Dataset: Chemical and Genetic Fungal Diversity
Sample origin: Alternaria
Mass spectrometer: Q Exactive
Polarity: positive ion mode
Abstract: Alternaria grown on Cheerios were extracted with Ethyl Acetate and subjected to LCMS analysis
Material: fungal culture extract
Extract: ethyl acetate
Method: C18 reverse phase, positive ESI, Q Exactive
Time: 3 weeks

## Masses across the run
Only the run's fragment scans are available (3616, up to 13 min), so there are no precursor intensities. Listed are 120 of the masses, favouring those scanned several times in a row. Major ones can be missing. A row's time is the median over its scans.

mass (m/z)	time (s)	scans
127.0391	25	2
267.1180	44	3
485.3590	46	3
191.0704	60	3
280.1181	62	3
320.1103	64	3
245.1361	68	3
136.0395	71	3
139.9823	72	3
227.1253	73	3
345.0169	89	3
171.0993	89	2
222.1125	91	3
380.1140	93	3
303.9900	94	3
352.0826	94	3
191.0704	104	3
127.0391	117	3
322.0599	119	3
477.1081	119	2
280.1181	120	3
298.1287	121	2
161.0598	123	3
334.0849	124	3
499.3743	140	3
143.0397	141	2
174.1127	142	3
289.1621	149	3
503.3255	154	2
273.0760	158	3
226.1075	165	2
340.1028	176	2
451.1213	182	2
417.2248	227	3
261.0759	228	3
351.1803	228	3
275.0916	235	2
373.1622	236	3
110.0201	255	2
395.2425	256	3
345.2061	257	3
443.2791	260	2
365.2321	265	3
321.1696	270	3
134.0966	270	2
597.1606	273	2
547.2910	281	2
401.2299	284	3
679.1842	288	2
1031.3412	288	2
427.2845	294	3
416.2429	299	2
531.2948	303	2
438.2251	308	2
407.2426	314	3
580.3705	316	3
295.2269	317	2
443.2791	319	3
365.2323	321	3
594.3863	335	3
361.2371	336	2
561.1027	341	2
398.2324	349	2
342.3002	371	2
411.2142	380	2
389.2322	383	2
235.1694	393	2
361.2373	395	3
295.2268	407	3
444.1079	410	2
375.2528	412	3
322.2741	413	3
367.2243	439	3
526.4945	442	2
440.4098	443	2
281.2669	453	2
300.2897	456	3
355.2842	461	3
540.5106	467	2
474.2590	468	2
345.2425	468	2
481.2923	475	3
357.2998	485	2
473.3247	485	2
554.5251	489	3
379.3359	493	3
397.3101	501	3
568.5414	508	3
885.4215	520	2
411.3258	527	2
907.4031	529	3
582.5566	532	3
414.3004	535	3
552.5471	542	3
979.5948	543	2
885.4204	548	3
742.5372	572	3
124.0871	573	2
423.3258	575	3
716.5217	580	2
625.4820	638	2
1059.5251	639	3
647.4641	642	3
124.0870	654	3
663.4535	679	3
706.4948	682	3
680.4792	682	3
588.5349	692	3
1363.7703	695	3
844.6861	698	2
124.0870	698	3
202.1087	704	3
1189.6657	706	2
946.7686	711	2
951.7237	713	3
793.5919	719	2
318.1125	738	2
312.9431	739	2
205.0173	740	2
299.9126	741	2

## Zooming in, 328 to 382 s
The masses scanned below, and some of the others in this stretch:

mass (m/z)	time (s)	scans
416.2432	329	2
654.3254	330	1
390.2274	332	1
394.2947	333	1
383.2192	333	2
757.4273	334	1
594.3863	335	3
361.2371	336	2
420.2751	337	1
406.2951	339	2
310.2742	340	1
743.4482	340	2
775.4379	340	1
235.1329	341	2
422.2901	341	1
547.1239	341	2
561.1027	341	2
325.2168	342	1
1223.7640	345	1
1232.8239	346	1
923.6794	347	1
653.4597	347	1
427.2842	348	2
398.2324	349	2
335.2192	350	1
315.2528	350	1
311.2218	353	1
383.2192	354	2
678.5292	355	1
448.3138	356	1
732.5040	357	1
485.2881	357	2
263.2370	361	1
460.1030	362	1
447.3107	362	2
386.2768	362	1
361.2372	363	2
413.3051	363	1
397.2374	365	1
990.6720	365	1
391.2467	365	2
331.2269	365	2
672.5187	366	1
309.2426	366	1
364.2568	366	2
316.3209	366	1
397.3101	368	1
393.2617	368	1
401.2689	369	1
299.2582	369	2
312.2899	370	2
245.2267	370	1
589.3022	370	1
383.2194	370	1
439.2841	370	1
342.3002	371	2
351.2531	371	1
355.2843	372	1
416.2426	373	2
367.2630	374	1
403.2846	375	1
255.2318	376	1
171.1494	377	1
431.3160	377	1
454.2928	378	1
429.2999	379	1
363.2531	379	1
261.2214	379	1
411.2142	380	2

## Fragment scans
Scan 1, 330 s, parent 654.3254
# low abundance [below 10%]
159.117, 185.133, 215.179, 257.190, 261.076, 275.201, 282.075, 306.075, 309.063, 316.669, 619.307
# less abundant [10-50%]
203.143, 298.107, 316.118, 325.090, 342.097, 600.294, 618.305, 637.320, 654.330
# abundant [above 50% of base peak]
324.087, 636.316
Likely formula C36H47NO10 ([M+H]+, ion C36H48NO10+). Class: Naphthalenes.
Annotated peaks:
  m/z 654.330 C36H48NO10+ (precursor)
  m/z 636.316 C36H46NO9+ (loss of H2O)
  m/z 618.305 C36H44NO8+ (loss of 2 H2O)
  m/z 600.294 C36H42NO7+ (loss of 3 H2O)
  m/z 342.097 C18H16NO6+
  m/z 324.087 C18H14NO5+
  m/z 316.118 C17H18NO5+
  m/z 306.075 C18H12NO4+
  m/z 298.107 C17H16NO4+
  m/z 282.075 C16H12NO4+
  m/z 275.201 C18H27O2+
  m/z 261.076 C14H13O5+
  m/z 257.190 C18H25O+
  m/z 215.179 C16H23+
  m/z 203.143 C14H19O+
  m/z 185.133 C14H17+
  m/z 159.117 C12H15+

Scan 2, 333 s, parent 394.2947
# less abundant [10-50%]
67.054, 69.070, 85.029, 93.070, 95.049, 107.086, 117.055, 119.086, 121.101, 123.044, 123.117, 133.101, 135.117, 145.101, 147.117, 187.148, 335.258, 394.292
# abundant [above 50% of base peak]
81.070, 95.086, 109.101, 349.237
Best ion formula, uncertain: C23H40NO4+.
Annotated peaks:
  m/z 394.292 C23H40NO4+ (precursor)
  m/z 349.237 C21H33O4+ (loss of C2H7N)
  m/z 335.258 C21H35O3+ (loss of C2H5NO)
  m/z 187.148 C14H19+
  m/z 147.117 C11H15+
  m/z 145.101 C11H13+
  m/z 135.117 C10H15+
  m/z 133.101 C10H13+
  m/z 123.117 C9H15+
  m/z 123.044 C7H7O2+
  m/z 119.086 C9H11+
  m/z 117.055 C5H9O3+
  m/z 109.101 C8H13+
  m/z 107.086 C8H11+
  m/z 95.086 C7H11+
  m/z 95.049 C6H7O+
  m/z 93.070 C7H9+
  m/z 85.029 C4H5O2+
  m/z 81.070 C6H9+
  m/z 69.070 C5H9+
  m/z 67.054 C5H7+

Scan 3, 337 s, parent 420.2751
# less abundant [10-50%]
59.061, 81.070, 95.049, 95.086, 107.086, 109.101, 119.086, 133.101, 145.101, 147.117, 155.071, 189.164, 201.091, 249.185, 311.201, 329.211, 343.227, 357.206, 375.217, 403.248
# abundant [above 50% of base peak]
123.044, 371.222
Best ion formula, uncertain: C24H38NO5+.
Annotated peaks:
  m/z 403.248 C24H35O5+ (loss of NH3)
  m/z 375.217 C22H31O5+ (loss of C2H7N)
  m/z 371.222 C23H31O4+
  m/z 357.206 C22H29O4+
  m/z 343.227 C22H31O3+ (loss of C2H7NO2)
  m/z 329.211 C21H29O3+ (loss of C3H9NO2)
  m/z 311.201 C21H27O2+
  m/z 249.185 C16H25O2+
  m/z 201.091 C13H13O2+
  m/z 189.164 C14H21+
  m/z 155.071 C8H11O3+
  m/z 147.117 C11H15+
  m/z 145.101 C11H13+
  m/z 133.101 C10H13+
  m/z 123.044 C7H7O2+
  m/z 119.086 C9H11+
  m/z 109.101 C8H13+
  m/z 107.086 C8H11+
  m/z 95.086 C7H11+
  m/z 95.049 C6H7O+
  m/z 81.070 C6H9+

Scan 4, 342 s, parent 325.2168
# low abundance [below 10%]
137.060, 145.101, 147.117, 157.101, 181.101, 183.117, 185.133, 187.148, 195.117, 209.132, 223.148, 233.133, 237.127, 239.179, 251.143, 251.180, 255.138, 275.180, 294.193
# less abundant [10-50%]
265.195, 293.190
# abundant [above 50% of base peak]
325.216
Best ion formula, uncertain: C22H29O2+.
Annotated peaks:
  m/z 325.216 C22H29O2+ (precursor)
  m/z 293.190 C21H25O+ (loss of CH4O)
  m/z 275.180 C21H23+
  m/z 265.195 C20H25+ (loss of C2H4O2)
  m/z 255.138 C17H19O2+ (loss of C5H10)
  m/z 251.180 C19H23+ (loss of C3H6O2)
  m/z 251.143 C18H19O+ (loss of C4H10O)
  m/z 239.179 C18H23+ (loss of C4H6O2)
  m/z 237.127 C17H17O+ (loss of C5H12O)
  m/z 223.148 C17H19+
  m/z 209.132 C16H17+
  m/z 195.117 C15H15+
  m/z 187.148 C14H19+
  m/z 185.133 C14H17+
  m/z 183.117 C14H15+
  m/z 181.101 C14H13+
  m/z 157.101 C12H13+
  m/z 147.117 C11H15+
  m/z 145.101 C11H13+
  m/z 137.060 C8H9O2+

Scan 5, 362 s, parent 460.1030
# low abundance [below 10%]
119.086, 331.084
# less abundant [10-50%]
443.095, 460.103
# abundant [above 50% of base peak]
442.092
Best ion formula, uncertain: C25H18NO8+.
Annotated peaks:
  m/z 460.103 C25H18NO8+ (precursor)
  m/z 442.092 C25H16NO7+ (loss of H2O)
Possible structures for C25H17NO8 [M+H]+ (probability):
  COc1cc2oc3c(O)c4c(c(O)c3c(=O)c2cc1O)-c1c(cc2cc[nH]c(=O)c2c1O)CC4 (in silico), p=0.10
  something else, p=0.90

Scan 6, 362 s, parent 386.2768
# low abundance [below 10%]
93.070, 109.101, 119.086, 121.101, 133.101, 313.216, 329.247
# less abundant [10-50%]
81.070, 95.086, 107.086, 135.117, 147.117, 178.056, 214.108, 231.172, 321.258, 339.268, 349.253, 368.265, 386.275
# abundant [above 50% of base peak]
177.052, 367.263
Best ion formula, uncertain: C25H37O3+. The selected precursor is its M+1 isotope peak.

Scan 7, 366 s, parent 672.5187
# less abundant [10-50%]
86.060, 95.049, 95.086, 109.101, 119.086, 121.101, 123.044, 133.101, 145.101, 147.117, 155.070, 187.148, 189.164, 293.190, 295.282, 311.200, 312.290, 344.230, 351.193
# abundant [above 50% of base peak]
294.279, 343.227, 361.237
Ranked ion formulas (unconfirmed): C41H70NO6+, score 0.53. Under C41H70NO6+: assigned product ions: 361.237 C22H33O4+, 343.227 C22H31O3+, 312.290 C19H38NO2+, 311.200 C21H27O2+, 294.279 C19H36NO+, 293.190 C21H25O+, 189.164 C14H21+, 187.148 C14H19+, 155.070 C8H11O3+, 147.117 C11H15+, 145.101 C11H13+, 133.101 C10H13+, 123.044 C7H7O2+, 119.086 C9H11+, 109.101 C8H13+, 95.086 C7H11+, 95.049 C6H7O+.

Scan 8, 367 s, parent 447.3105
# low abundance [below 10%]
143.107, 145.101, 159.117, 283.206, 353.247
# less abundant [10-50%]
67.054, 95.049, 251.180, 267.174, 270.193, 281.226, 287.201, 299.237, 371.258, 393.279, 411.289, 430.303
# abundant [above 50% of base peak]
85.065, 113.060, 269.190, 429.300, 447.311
Ion formula C27H43O5+; adduct and structure open. Class: Steroids and steroid derivatives.
Annotated peaks:
  m/z 447.311 C27H43O5+ (precursor)
  m/z 429.300 C27H41O4+ (loss of H2O)
  m/z 411.289 C27H39O3+ (loss of 2 H2O)
  m/z 393.279 C27H37O2+ (loss of 3 H2O)
  m/z 371.258 C24H35O3+ (loss of C3H8O2)
  m/z 353.247 C24H33O2+
  m/z 299.237 C21H31O+
  m/z 287.201 C19H27O2+
  m/z 283.206 C20H27O+
  m/z 281.226 C21H29+
  m/z 269.190 C19H25O+
  m/z 159.117 C12H15+
  m/z 145.101 C11H13+
  m/z 143.107 C8H15O2+
  m/z 113.060 C6H9O2+
  m/z 95.049 C6H7O+
  m/z 85.065 C5H9O+
  m/z 67.054 C5H7+

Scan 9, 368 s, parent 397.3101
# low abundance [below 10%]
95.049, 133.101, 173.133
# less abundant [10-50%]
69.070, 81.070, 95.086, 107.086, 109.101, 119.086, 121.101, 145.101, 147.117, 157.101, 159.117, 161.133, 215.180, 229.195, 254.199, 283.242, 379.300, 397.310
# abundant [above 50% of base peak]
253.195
Ion formula C27H41O2+; adduct and structure open.
Annotated peaks:
  m/z 397.310 C27H41O2+ (precursor)
  m/z 379.300 C27H39O+ (loss of H2O)
  m/z 283.242 C21H31+
  m/z 253.195 C19H25+
  m/z 229.195 C17H25+
  m/z 215.180 C16H23+
  m/z 173.133 C13H17+
  m/z 161.133 C12H17+
  m/z 159.117 C12H15+
  m/z 157.101 C12H13+
  m/z 147.117 C11H15+
  m/z 145.101 C11H13+
  m/z 133.101 C10H13+
  m/z 119.086 C9H11+
  m/z 109.101 C8H13+
  m/z 107.086 C8H11+
  m/z 95.086 C7H11+
  m/z 95.049 C6H7O+
  m/z 81.070 C6H9+
  m/z 69.070 C5H9+

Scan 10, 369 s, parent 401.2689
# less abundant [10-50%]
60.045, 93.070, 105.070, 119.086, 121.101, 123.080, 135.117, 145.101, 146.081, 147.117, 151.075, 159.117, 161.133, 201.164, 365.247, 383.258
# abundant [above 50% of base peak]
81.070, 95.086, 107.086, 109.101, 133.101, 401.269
Ion formula C25H37O4+; adduct and structure open.
Annotated peaks:
  m/z 401.269 C25H37O4+ (precursor)
  m/z 383.258 C25H35O3+ (loss of H2O)
  m/z 365.247 C25H33O2+ (loss of 2 H2O)
  m/z 201.164 C15H21+
  m/z 161.133 C12H17+
  m/z 159.117 C12H15+
  m/z 151.075 C9H11O2+
  m/z 147.117 C11H15+
  m/z 145.101 C11H13+
  m/z 135.117 C10H15+
  m/z 133.101 C10H13+
  m/z 123.080 C8H11O+
  m/z 119.086 C9H11+
  m/z 109.101 C8H13+
  m/z 107.086 C8H11+
  m/z 105.070 C8H9+
  m/z 95.086 C7H11+
  m/z 93.070 C7H9+
  m/z 81.070 C6H9+

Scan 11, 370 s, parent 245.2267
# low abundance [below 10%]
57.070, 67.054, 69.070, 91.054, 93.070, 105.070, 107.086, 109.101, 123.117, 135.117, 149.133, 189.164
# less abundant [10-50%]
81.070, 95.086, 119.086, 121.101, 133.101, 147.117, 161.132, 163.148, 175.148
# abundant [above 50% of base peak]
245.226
Ion formula C18H29+; adduct and structure open.
Annotated peaks:
  m/z 245.226 C18H29+ (precursor)
  m/z 189.164 C14H21+ (loss of C4H8)
  m/z 175.148 C13H19+ (loss of C5H10)
  m/z 163.148 C12H19+ (loss of C6H10)
  m/z 161.132 C12H17+ (loss of C6H12)
  m/z 149.133 C11H17+ (loss of C7H12)
  m/z 147.117 C11H15+ (loss of C7H14)
  m/z 135.117 C10H15+
  m/z 133.101 C10H13+
  m/z 123.117 C9H15+
  m/z 119.086 C9H11+
  m/z 109.101 C8H13+
  m/z 107.086 C8H11+
  m/z 105.070 C8H9+
  m/z 95.086 C7H11+
  m/z 93.070 C7H9+
  m/z 91.054 C7H7+
  m/z 81.070 C6H9+
  m/z 69.070 C5H9+
  m/z 67.054 C5H7+
  m/z 57.070 C4H9+

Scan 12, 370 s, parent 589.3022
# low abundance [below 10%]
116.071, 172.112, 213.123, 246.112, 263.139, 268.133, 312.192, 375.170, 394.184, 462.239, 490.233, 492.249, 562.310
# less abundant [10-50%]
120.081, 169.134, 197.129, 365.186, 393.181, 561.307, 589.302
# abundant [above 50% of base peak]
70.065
Likely formula C33H40N4O6 ([M+H]+, ion C33H41N4O6+). Class: Peptidomimetics.
Annotated peaks:
  m/z 589.302 C33H41N4O6+ (precursor)
  m/z 561.307 C32H41N4O5+ (loss of CO)
  m/z 492.249 C28H34N3O5+ (loss of C5H7NO)
  m/z 490.233 C28H32N3O5+ (loss of C5H9NO)
  m/z 462.239 C27H32N3O4+
  m/z 393.181 C23H25N2O4+
  m/z 375.170 C23H23N2O3+
  m/z 365.186 C22H25N2O3+
  m/z 312.192 C15H26N3O4+
  m/z 268.133 C17H18NO2+
  m/z 263.139 C14H19N2O3+
  m/z 246.112 C14H16NO3+
  m/z 213.123 C10H17N2O3+
  m/z 197.129 C10H17N2O2+
  m/z 172.112 C12H14N+
  m/z 169.134 C9H17N2O+
  m/z 120.081 C8H10N+
  m/z 116.071 C5H10NO2+
  m/z 70.065 C4H8N+
Possible structures for C33H40N4O6 [M+H]+ (probability):
  CC(C)C1NC(=O)C2CCCN2C(=O)C(Cc2ccccc2)NC(=O)C(Cc2ccccc2)OC(=O)C2CCCN2C1=O (in silico), p=0.21
  something else, p=0.79

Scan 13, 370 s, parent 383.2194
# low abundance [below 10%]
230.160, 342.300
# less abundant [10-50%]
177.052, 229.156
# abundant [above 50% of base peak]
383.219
Likely formula C22H32O4 ([M+Na]+, ion C22H32NaO4+). Class: Prenol lipids.
Annotated peaks:
  m/z 383.219 C22H32NaO4+ (precursor)
  m/z 229.156 C14H22NaO+
  m/z 177.052 C8H10NaO3+

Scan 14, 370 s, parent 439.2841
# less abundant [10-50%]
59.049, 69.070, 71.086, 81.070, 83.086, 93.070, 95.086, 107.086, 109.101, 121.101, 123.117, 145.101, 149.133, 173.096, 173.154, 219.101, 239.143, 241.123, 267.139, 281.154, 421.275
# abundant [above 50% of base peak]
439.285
Best ion formula, uncertain: C28H39O4+.
Annotated peaks:
  m/z 439.285 C28H39O4+ (precursor)
  m/z 421.275 C28H37O3+ (loss of H2O)
  m/z 281.154 C19H21O2+
  m/z 267.139 C18H19O2+
  m/z 241.123 C16H17O2+
  m/z 239.143 C17H19O+
  m/z 219.101 C13H15O3+
  m/z 173.154 C10H21O2+
  m/z 173.096 C12H13O+
  m/z 149.133 C11H17+
  m/z 145.101 C11H13+
  m/z 123.117 C9H15+
  m/z 109.101 C8H13+
  m/z 107.086 C8H11+
  m/z 95.086 C7H11+
  m/z 93.070 C7H9+
  m/z 83.086 C6H11+
  m/z 81.070 C6H9+
  m/z 71.086 C5H11+
  m/z 69.070 C5H9+
  m/z 59.049 C3H7O+

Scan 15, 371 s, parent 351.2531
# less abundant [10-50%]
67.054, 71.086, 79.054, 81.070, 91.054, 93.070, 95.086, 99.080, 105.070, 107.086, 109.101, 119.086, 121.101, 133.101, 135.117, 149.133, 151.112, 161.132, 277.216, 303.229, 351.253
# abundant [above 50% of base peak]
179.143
Ion formula C21H35O4+; adduct and structure open.
Annotated peaks:
  m/z 351.253 C21H35O4+ (precursor)
  m/z 277.216 C18H29O2+ (loss of C3H6O2)
  m/z 179.143 C12H19O+
  m/z 161.132 C12H17+
  m/z 151.112 C10H15O+
  m/z 149.133 C11H17+
  m/z 135.117 C10H15+
  m/z 133.101 C10H13+
  m/z 119.086 C9H11+
  m/z 109.101 C8H13+
  m/z 107.086 C8H11+
  m/z 105.070 C8H9+
  m/z 99.080 C6H11O+
  m/z 95.086 C7H11+
  m/z 93.070 C7H9+
  m/z 91.054 C7H7+
  m/z 81.070 C6H9+
  m/z 79.054 C6H7+
  m/z 71.086 C5H11+
  m/z 67.054 C5H7+

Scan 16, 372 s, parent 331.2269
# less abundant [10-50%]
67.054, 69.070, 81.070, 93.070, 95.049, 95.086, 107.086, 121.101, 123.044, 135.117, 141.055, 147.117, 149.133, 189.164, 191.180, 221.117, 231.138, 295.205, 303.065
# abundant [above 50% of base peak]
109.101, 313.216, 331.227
Likely formula C21H30O3 ([M+H]+, ion C21H31O3+). Class: Prenol lipids.
Annotated peaks:
  m/z 331.227 C21H31O3+ (precursor)
  m/z 313.216 C21H29O2+ (loss of H2O)
  m/z 295.205 C21H27O+ (loss of 2 H2O)
  m/z 231.138 C15H19O2+
  m/z 221.117 C13H17O3+
  m/z 191.180 C14H23+
  m/z 189.164 C14H21+
  m/z 149.133 C11H17+
  m/z 147.117 C11H15+
  m/z 141.055 C7H9O3+
  m/z 135.117 C10H15+
  m/z 123.044 C7H7O2+
  m/z 109.101 C8H13+
  m/z 107.086 C8H11+
  m/z 95.086 C7H11+
  m/z 95.049 C6H7O+
  m/z 93.070 C7H9+
  m/z 81.070 C6H9+
  m/z 69.070 C5H9+
  m/z 67.054 C5H7+

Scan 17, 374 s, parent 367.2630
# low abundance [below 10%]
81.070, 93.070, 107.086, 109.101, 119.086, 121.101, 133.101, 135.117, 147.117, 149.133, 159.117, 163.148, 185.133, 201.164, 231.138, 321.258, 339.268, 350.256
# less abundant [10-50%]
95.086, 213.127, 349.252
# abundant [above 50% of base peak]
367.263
Ion formula C25H35O2+; adduct and structure open. Class: Prenol lipids.
Annotated peaks:
  m/z 367.263 C25H35O2+ (precursor)
  m/z 349.252 C25H33O+ (loss of H2O)
  m/z 339.268 C24H35O+ (loss of CO)
  m/z 321.258 C24H33+ (loss of CH2O2)
  m/z 231.138 C15H19O2+
  m/z 213.127 C15H17O+
  m/z 201.164 C15H21+
  m/z 185.133 C14H17+
  m/z 163.148 C12H19+
  m/z 159.117 C12H15+
  m/z 149.133 C11H17+
  m/z 147.117 C11H15+
  m/z 135.117 C10H15+
  m/z 133.101 C10H13+
  m/z 119.086 C9H11+
  m/z 109.101 C8H13+
  m/z 107.086 C8H11+
  m/z 95.086 C7H11+
  m/z 93.070 C7H9+
  m/z 81.070 C6H9+

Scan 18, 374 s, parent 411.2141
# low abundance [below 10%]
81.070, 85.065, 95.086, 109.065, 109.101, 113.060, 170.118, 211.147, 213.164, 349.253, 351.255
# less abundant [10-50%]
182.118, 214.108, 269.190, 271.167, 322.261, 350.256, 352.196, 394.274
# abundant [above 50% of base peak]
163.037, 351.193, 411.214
Likely formula C23H32O5 ([M+Na]+, ion C23H32NaO5+).
Annotated peaks:
  m/z 411.214 C23H32NaO5+ (precursor)
  m/z 351.193 C21H28NaO3+ (loss of C2H4O2)
  m/z 271.167 C16H24NaO2+
  m/z 269.190 C19H25O+
  m/z 213.164 C16H21+
  m/z 163.037 C7H8NaO3+
  m/z 113.060 C6H9O2+
  m/z 109.101 C8H13+
  m/z 109.065 C7H9O+
  m/z 95.086 C7H11+
  m/z 85.065 C5H9O+
  m/z 81.070 C6H9+

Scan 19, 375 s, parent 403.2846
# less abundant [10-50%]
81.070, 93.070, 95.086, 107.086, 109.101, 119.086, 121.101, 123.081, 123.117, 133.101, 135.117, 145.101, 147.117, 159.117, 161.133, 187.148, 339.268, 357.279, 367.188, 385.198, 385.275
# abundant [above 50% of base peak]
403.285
Ion formula C25H39O4+; adduct and structure open.
Annotated peaks:
  m/z 403.285 C25H39O4+ (precursor)
  m/z 385.275 C25H37O3+ (loss of H2O)
  m/z 357.279 C24H37O2+ (loss of CH2O2)
  m/z 339.268 C24H35O+ (loss of CH2O2 + H2O)
  m/z 187.148 C14H19+
  m/z 161.133 C12H17+
  m/z 159.117 C12H15+
  m/z 147.117 C11H15+
  m/z 145.101 C11H13+
  m/z 135.117 C10H15+
  m/z 133.101 C10H13+
  m/z 123.117 C9H15+
  m/z 123.081 C8H11O+
  m/z 119.086 C9H11+
  m/z 109.101 C8H13+
  m/z 107.086 C8H11+
  m/z 95.086 C7H11+
  m/z 93.070 C7H9+
  m/z 81.070 C6H9+

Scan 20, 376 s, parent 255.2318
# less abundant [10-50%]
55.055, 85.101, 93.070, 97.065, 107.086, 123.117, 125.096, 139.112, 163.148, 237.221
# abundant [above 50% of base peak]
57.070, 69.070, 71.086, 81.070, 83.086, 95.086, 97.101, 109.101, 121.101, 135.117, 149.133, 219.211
C16H30O2, seen as [M+H]+: FA 16:1. Double-bond position and branching are not determined.
Annotated peaks:
  m/z 219.211 C16H27+ (loss of 2 H2O)
  m/z 139.112 C9H15O+
  m/z 135.117 C10H15+
  m/z 125.096 C8H13O+
  m/z 123.117 C9H15+
  m/z 109.101 C8H13+
  m/z 107.086 C8H11+
  m/z 97.101 C7H13+
  m/z 97.065 C6H9O+
  m/z 95.086 C7H11+
  m/z 93.070 C7H9+
  m/z 85.101 C6H13+
  m/z 83.086 C6H11+
  m/z 81.070 C6H9+
  m/z 71.086 C5H11+
  m/z 69.070 C5H9+
  m/z 57.070 C4H9+
  m/z 55.055 C4H7+

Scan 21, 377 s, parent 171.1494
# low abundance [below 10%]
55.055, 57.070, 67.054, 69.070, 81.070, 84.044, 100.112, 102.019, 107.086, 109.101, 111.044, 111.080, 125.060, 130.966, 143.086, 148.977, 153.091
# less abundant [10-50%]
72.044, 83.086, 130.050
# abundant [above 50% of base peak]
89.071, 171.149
Likely formula C9H18N2O ([M+H]+, ion C9H19N2O+).
Annotated peaks:
  m/z 171.149 C9H19N2O+ (precursor)
  m/z 111.080 C7H11O+ (loss of C2H8N2)
  m/z 109.101 C8H13+ (loss of CH6N2O)
  m/z 107.086 C8H11+
  m/z 100.112 C6H14N+ (loss of C3H5NO)
  m/z 89.071 C3H9N2O+ (loss of C6H10)
  m/z 84.044 C4H6NO+ (loss of C5H13N)
  m/z 83.086 C6H11+ (loss of C3H8N2O)
  m/z 81.070 C6H9+ (loss of C3H10N2O)
  m/z 72.044 C3H6NO+ (loss of C6H13N)
  m/z 69.070 C5H9+
  m/z 67.054 C5H7+
  m/z 57.070 C4H9+
  m/z 55.055 C4H7+
Possible structures for C9H18N2O [M+H]+ (probability):
  3-Cyclohexyl-1,1-dimethylurea, CN(C)C(=O)NC1CCCCC1, p=0.14
  something else, p=0.86

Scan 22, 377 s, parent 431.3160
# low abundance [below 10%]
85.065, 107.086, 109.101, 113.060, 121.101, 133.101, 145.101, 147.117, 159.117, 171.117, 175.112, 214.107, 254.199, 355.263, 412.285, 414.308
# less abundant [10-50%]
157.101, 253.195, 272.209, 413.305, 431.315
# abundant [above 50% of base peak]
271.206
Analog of diosgenin (CC1CCC2(OC1)OC1CC3C4CC=C5CC(O)CCC5(C)C4CCC3(C)C1C2C); mass difference +15.9949, +O. So [M+H]+ of C27H42O4. Treat the relationship as a lead only.
Annotated peaks:
  m/z 431.315 C27H43O4+ (precursor)
  m/z 271.206 C19H27O+
  m/z 253.195 C19H25+
  m/z 175.112 C12H15O+
  m/z 171.117 C13H15+
  m/z 159.117 C12H15+
  m/z 157.101 C12H13+
  m/z 147.117 C11H15+
  m/z 145.101 C11H13+
  m/z 133.101 C10H13+
  m/z 109.101 C8H13+
  m/z 107.086 C8H11+

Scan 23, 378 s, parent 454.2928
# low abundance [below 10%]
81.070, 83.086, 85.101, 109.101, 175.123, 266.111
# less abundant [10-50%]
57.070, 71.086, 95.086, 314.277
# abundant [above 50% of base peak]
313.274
Lipid: LPE 16:0 (C21H44NO7P, [M+H]+).
Annotated peaks:
  m/z 313.274 C19H37O3+
  m/z 109.101 C8H13+
  m/z 95.086 C7H11+
  m/z 85.101 C6H13+
  m/z 83.086 C6H11+
  m/z 81.070 C6H9+
  m/z 71.086 C5H11+
  m/z 57.070 C4H9+

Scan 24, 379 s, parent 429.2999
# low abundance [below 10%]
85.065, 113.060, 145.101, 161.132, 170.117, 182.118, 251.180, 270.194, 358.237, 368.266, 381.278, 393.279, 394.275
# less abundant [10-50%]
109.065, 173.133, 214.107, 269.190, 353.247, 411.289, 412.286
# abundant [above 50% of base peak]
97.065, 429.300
Likely formula C27H40O4 ([M+H]+, ion C27H41O4+). Class: Steroids and steroid derivatives.
Annotated peaks:
  m/z 429.300 C27H41O4+ (precursor)
  m/z 411.289 C27H39O3+ (loss of H2O)
  m/z 393.279 C27H37O2+ (loss of 2 H2O)
  m/z 381.278 C26H37O2+ (loss of CH4O2)
  m/z 353.247 C24H33O2+ (loss of C3H8O2)
  m/z 269.190 C19H25O+
  m/z 251.180 C19H23+
  m/z 173.133 C13H17+
  m/z 161.132 C12H17+
  m/z 145.101 C11H13+
  m/z 113.060 C6H9O2+
  m/z 109.065 C7H9O+
  m/z 97.065 C6H9O+
  m/z 85.065 C5H9O+
Possible structures for C27H40O4 [M+H]+ (probability):
  CC1C2C(CC3C4CCC5=CC(=O)CCC5(C)C4CCC32C)OC12CCC(C)(CO)O2 (in silico), p=0.06
  CC1C2C(CC3C4CC=C5CC(=O)CCC5(C)C4CCC32C)OC12CCC(C)(O)CO2, p=0.04
  CC(CCC1OC2CC3C4CCC5=CC(=O)CCC5(C)C4CCC3(C)C2C1C)C(=O)O, p=0.04
  something else, p=0.86

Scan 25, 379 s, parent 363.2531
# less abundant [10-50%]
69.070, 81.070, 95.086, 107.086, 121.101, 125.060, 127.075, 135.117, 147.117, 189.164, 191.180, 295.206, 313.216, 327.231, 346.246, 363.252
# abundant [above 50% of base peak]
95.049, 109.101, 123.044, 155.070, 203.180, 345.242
Ion formula C22H35O4+; adduct and structure open. Class: Prenol lipids.
Annotated peaks:
  m/z 363.252 C22H35O4+ (precursor)
  m/z 345.242 C22H33O3+ (loss of H2O)
  m/z 327.231 C22H31O2+ (loss of 2 H2O)
  m/z 313.216 C21H29O2+
  m/z 295.206 C21H27O+
  m/z 203.180 C15H23+
  m/z 191.180 C14H23+
  m/z 189.164 C14H21+
  m/z 155.070 C8H11O3+
  m/z 147.117 C11H15+
  m/z 135.117 C10H15+
  m/z 127.075 C7H11O2+
  m/z 125.060 C7H9O2+
  m/z 123.044 C7H7O2+
  m/z 109.101 C8H13+
  m/z 107.086 C8H11+
  m/z 95.086 C7H11+
  m/z 95.049 C6H7O+
  m/z 81.070 C6H9+
  m/z 69.070 C5H9+

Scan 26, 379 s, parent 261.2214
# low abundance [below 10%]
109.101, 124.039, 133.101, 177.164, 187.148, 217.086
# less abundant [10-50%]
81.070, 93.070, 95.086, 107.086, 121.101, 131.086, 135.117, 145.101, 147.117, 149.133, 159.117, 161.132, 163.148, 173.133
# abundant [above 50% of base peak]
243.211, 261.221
Ion formula C18H29O+; adduct and structure open.
Annotated peaks:
  m/z 261.221 C18H29O+ (precursor)
  m/z 243.211 C18H27+ (loss of H2O)
  m/z 187.148 C14H19+ (loss of C4H10O)
  m/z 177.164 C13H21+ (loss of C5H8O)
  m/z 173.133 C13H17+ (loss of C5H12O)
  m/z 163.148 C12H19+ (loss of C6H10O)
  m/z 161.132 C12H17+
  m/z 159.117 C12H15+
  m/z 149.133 C11H17+
  m/z 147.117 C11H15+
  m/z 145.101 C11H13+
  m/z 135.117 C10H15+
  m/z 133.101 C10H13+
  m/z 131.086 C10H11+
  m/z 109.101 C8H13+
  m/z 107.086 C8H11+
  m/z 95.086 C7H11+
  m/z 93.070 C7H9+
  m/z 81.070 C6H9+

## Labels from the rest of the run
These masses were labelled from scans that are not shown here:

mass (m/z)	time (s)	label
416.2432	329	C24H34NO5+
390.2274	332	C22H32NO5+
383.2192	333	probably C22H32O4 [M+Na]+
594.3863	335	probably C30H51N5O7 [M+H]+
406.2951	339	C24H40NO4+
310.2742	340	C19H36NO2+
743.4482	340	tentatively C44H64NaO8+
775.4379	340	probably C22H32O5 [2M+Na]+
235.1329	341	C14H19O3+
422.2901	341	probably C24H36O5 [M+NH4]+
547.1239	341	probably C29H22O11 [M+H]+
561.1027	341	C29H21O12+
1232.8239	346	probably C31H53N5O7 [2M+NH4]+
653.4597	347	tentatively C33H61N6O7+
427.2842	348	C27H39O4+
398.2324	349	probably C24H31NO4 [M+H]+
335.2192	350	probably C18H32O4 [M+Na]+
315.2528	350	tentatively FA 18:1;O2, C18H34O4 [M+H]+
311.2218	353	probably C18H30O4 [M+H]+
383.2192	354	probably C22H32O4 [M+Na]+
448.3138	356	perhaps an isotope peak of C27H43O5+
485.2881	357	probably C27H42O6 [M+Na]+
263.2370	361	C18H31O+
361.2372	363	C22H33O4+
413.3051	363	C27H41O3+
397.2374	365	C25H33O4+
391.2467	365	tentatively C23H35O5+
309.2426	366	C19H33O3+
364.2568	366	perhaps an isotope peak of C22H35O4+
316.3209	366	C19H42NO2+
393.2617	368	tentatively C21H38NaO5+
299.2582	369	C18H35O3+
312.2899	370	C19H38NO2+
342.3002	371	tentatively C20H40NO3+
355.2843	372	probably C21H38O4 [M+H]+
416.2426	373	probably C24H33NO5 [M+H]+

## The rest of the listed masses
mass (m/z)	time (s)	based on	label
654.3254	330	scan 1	probably C36H47NO10 [M+H]+
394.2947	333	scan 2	tentatively C23H40NO4+
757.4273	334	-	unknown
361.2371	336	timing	probably [M+H]+ of the molecule that gives 383.2192 (C22H32O4)
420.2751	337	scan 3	tentatively C24H38NO5+
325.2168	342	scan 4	tentatively C22H29O2+
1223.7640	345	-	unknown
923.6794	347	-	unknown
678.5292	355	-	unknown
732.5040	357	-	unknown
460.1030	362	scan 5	tentatively C25H18NO8+
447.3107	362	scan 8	C27H43O5+
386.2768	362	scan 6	perhaps an isotope peak of C25H37O3+
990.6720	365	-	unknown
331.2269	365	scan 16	probably C21H30O3 [M+H]+
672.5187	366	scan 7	unknown
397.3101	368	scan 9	C27H41O2+
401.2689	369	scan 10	C25H37O4+
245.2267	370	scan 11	C18H29+
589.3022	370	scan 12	probably C33H40N4O6 [M+H]+
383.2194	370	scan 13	probably C22H32O4 [M+Na]+
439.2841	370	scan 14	tentatively C28H39O4+
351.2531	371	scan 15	C21H35O4+
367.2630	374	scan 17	C25H35O2+
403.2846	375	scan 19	C25H39O4+
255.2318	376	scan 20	putatively FA 16:1, C16H30O2 [M+H]+
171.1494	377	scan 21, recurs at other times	probably C9H18N2O [M+H]+ (perhaps background, or a peak's tail)
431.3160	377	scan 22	probably C27H42O4 [M+H]+
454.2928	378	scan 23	LPE 16:0, C21H44NO7P [M+H]+
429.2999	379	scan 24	probably C27H40O4 [M+H]+
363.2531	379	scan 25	C22H35O4+
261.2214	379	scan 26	C18H29O+
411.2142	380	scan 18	probably C23H32O5 [M+Na]+

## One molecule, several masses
- At 333 s, 2 masses probably come from one molecule, C22H32O4: 383.2192 [M+Na]+ and 361.2371 [M+H]+.